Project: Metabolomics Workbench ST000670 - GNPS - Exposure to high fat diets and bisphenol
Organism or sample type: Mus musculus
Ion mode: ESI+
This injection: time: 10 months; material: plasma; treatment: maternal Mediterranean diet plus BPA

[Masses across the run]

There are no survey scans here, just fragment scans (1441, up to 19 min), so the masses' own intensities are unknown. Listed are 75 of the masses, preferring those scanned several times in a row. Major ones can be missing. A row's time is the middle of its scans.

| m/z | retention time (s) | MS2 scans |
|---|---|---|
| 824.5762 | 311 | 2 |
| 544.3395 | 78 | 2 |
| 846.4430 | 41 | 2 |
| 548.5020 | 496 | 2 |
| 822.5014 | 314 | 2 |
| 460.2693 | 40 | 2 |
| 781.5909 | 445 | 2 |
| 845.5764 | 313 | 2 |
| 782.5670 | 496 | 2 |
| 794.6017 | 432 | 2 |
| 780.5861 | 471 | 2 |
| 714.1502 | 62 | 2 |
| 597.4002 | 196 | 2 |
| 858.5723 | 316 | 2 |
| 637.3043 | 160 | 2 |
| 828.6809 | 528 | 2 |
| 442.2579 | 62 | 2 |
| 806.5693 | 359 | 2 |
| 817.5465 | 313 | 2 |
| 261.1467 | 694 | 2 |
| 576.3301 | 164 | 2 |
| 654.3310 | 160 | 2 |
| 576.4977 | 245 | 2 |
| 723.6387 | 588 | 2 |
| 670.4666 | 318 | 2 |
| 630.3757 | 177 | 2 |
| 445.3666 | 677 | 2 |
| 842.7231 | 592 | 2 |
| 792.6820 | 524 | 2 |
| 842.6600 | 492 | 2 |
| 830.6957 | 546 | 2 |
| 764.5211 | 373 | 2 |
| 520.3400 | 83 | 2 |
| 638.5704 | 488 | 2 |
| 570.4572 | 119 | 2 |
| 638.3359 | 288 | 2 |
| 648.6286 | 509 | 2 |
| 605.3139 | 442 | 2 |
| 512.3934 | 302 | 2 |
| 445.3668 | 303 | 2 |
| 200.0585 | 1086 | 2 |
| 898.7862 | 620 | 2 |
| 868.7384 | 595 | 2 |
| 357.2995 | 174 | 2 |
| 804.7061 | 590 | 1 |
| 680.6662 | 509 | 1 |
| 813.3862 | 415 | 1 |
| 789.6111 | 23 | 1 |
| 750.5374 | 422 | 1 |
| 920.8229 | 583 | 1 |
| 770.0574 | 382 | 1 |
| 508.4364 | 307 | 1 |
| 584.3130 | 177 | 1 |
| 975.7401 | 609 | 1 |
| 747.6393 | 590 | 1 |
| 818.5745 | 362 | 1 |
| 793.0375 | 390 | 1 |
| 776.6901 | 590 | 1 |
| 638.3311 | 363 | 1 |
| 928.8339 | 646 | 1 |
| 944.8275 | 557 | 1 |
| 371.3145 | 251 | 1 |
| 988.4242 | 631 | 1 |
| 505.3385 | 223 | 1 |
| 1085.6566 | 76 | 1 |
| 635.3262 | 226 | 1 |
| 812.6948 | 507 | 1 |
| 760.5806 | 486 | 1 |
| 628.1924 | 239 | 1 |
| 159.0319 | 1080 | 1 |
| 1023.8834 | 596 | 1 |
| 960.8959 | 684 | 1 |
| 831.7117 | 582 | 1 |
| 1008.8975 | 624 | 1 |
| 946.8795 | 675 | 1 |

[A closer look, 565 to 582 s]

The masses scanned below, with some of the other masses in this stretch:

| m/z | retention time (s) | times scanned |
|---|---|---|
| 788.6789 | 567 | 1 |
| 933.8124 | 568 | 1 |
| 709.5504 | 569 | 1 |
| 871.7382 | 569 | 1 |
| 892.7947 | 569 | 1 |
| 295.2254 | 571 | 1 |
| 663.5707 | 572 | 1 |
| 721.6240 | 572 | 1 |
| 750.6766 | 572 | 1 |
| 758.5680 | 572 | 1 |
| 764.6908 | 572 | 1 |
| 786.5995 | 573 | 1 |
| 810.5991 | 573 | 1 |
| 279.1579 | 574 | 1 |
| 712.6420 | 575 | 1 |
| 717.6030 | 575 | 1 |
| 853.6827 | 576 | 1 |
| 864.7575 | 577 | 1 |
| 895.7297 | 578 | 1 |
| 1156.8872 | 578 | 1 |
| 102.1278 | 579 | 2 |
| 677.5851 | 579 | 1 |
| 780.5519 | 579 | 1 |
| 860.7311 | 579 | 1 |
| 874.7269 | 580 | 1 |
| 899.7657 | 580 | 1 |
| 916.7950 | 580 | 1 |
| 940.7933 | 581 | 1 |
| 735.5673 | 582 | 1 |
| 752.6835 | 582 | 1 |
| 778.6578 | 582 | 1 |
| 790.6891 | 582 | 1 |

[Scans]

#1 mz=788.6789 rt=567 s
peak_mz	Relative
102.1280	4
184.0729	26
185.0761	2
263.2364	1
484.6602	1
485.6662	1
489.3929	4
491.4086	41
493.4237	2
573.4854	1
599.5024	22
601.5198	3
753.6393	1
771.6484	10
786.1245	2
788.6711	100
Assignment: triacylglycerol; TG 46:4; C49H86O6; [M+NH4]+. Only the total of carbons and double bonds is known.
Peak assignments: 788.6711: precursor; 771.6484: C49H87O6+ (loss of NH3); 601.5198: C39H69O4+; 599.5024: C39H67O4+; 493.4237: C31H57O4+; 491.4086: C31H55O4+; 489.3929: C31H53O4+; 102.1280: C6H16N+

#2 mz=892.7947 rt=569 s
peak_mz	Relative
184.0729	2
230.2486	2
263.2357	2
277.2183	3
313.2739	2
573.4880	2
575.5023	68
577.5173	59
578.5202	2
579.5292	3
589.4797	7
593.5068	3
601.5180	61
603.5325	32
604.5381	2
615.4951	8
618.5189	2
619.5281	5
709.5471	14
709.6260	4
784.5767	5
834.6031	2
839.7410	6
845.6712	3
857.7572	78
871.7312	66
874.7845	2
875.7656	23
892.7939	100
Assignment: C55H106NO7+; most likely C55H102O7 as [M+NH4]+. No structure assigned. Confidence 0.96. Class: Glycerolipids.
Peak assignments: 892.7939: precursor; 875.7656: C55H103O7+ (loss of NH3); 857.7572: C55H101O6+ (loss of H2O + NH3); 619.5281: C39H71O5+; 603.5325: C39H71O4+; 577.5173: C37H69O4+; 575.5023: C37H67O4+

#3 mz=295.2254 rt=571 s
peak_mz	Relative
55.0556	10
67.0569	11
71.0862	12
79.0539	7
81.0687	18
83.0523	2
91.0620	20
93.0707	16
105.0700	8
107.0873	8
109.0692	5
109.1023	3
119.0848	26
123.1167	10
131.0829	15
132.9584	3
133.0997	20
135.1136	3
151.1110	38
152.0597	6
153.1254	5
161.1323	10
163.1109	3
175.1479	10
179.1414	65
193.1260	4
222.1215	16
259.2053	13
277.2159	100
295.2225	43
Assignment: C18H31O3+; most likely C18H30O3 as [M+H]+. No structure assigned. Confidence 0.89.
Peak assignments: 277.2159: C18H29O2+ (loss of H2O); 259.2053: C18H27O+ (loss of 2 H2O); 175.1479: C13H19+; 161.1323: C12H17+; 151.1110: C10H15O+; 123.1167: C9H15+; 119.0848: C9H11+; 105.0700: C8H9+; 93.0707: C7H9+; 79.0539: C6H7+; 71.0862: C5H11+

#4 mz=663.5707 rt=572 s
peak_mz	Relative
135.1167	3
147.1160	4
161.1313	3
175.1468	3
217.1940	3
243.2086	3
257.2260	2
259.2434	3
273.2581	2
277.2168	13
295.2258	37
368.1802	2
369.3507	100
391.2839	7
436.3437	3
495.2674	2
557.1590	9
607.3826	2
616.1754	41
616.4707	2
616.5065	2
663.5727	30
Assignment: C45H75O3+; most likely C45H74O3 as [M+H]+. No structure assigned. Confidence 0.96. Class: Steroids and steroid derivatives.
Possible structures for C45H74O3 [M+H]+ (probability): CCCCCc1oc(CCCCCCC(=O)OC2CCC3(C)C(=CCC4C3CCC3(C)C(C(C)CCCC(C)C)CCC43)C2)c(C)c1C: 0.14; not listed: 0.86
Peak assignments: 663.5727: precursor; 369.3507: C27H45+; 295.2258: C18H31O3+; 277.2168: C18H29O2+

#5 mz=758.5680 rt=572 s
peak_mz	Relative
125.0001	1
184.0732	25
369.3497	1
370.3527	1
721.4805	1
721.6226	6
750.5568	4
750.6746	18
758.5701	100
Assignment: [M+H]+ of PC 34:2, C42H80NO8P (rule-based lipid annotation).
Peak assignments: 758.5701: precursor; 184.0732: C5H15NO4P+

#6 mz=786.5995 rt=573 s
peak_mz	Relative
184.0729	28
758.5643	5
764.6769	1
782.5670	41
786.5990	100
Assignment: [M+H]+ of PC 36:2, C44H84NO8P (rule-based lipid annotation). Sum composition; the individual chains are not resolved.
Peak assignments: 786.5990: precursor; 184.0729: C5H15NO4P+

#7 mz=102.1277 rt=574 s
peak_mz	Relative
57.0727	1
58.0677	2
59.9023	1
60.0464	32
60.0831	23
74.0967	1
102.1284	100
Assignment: Tentative composition C6H16N+.

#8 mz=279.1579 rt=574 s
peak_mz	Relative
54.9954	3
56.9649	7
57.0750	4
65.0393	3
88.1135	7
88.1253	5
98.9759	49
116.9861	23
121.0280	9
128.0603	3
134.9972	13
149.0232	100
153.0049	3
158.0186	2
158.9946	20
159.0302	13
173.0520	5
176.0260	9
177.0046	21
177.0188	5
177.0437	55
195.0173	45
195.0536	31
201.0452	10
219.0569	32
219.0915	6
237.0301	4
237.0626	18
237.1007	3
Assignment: C16H23O4+; most likely C16H22O4 as [M+H]+. No structure assigned. Much of the strong signal is not assigned to this ion.

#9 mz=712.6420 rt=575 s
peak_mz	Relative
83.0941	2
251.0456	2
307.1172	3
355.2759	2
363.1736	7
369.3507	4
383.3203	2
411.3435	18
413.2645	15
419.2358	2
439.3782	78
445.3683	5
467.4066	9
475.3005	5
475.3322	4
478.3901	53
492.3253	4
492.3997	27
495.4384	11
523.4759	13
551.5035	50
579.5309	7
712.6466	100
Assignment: Lipid: TG 40:0 (C43H82O6, [M+NH4]+).
Peak assignments: 712.6466: precursor; 551.5035: C35H67O4+; 523.4759: C33H63O4+; 495.4384: C31H59O4+; 439.3782: C27H51O4+; 369.3507: C27H45+

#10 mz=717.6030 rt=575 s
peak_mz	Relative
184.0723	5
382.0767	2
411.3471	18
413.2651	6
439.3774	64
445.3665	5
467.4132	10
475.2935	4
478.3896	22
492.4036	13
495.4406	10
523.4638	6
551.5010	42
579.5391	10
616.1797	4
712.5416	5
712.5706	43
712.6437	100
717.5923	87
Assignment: Appears at about the same time as scan 9, and together they fit one molecule, C43H82O6, as [M+NH4]+ there and [M+Na]+ here. That would make the ion C43H82NaO6+.

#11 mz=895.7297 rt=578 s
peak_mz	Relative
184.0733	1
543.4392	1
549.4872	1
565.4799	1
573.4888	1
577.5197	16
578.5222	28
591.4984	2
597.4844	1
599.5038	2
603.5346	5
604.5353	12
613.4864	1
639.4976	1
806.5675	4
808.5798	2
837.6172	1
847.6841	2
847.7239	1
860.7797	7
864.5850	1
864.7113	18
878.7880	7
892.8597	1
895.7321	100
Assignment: Tentative composition C55H100NaO7+.

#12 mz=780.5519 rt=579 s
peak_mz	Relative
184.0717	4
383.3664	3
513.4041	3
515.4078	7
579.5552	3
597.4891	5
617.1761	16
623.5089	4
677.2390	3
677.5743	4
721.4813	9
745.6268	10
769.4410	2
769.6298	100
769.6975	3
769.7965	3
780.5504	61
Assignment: Tentative composition C42H80NNaO8P+. Much of the strong signal is not assigned to this ion.

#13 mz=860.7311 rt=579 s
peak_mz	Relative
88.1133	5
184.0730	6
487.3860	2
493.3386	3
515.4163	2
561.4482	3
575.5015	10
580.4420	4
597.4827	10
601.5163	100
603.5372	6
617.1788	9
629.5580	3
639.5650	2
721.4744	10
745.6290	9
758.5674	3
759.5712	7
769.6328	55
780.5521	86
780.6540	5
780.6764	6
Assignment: Tentative composition C53H98NO7+.

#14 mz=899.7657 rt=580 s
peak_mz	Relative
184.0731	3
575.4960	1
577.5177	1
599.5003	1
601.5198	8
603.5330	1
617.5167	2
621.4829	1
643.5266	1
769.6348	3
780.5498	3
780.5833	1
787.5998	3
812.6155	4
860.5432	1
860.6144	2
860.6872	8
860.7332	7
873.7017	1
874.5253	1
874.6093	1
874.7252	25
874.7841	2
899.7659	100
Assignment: Tentative composition C57H103O7+. Another ion of the same compound would help confirm this.

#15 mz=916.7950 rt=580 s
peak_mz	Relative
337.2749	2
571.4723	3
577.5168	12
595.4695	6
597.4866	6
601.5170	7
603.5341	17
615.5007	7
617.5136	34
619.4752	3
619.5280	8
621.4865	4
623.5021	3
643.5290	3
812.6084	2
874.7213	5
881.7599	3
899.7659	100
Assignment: Tentative composition C57H106NO7+.
Peak assignments: 899.7659: C57H103O7+ (loss of NH3); 619.5280: C39H71O5+; 617.5136: C39H69O5+; 615.5007: C39H67O5+; 603.5341: C39H71O4+; 601.5170: C39H69O4+; 577.5168: C37H69O4+

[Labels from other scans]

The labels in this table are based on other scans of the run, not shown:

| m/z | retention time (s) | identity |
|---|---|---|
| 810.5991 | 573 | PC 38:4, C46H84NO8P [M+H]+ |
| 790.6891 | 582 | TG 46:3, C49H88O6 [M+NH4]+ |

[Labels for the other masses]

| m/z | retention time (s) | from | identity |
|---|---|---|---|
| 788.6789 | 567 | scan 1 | TG 46:4, C49H86O6 [M+NH4]+ |
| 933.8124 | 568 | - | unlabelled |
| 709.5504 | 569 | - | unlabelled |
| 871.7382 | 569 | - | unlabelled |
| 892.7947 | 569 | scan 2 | probably C55H102O7 [M+NH4]+ |
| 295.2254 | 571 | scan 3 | probably C18H30O3 [M+H]+ |
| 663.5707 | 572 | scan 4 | probably C45H74O3 [M+H]+ |
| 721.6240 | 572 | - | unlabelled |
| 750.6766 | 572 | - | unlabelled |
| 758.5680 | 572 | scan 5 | PC 34:2, C42H80NO8P [M+H]+ |
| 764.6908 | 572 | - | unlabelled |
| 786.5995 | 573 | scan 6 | PC 36:2, C44H84NO8P [M+H]+ |
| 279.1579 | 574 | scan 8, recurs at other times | probably C16H22O4 [M+H]+ (the spectrum may be mixed) (perhaps background, or a peak's tail) |
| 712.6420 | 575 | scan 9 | TG 40:0, C43H82O6 [M+NH4]+ |
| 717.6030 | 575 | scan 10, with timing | probably [M+Na]+ of the molecule that gives 712.6420 (TG 40:0) |
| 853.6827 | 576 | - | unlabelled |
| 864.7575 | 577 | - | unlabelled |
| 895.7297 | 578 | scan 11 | tentatively C55H100NaO7+ |
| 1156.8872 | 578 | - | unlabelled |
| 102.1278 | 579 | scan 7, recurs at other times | tentatively C6H16N+ (perhaps background, or a peak's tail) |
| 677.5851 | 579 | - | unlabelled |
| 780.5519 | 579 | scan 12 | tentatively C42H80NNaO8P+ (the spectrum may be mixed) |
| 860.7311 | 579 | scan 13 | tentatively C53H98NO7+ |
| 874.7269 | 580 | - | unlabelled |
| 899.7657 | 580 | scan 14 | tentatively C57H103O7+ |
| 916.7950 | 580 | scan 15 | tentatively C57H106NO7+ |
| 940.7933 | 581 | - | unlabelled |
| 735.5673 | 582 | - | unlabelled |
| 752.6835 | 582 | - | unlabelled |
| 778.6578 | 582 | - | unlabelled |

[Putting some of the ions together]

- At 575 s, 2 masses probably come from one molecule, TG 40:0 (C43H82O6): 712.6420 [M+NH4]+ and 717.6030 [M+Na]+.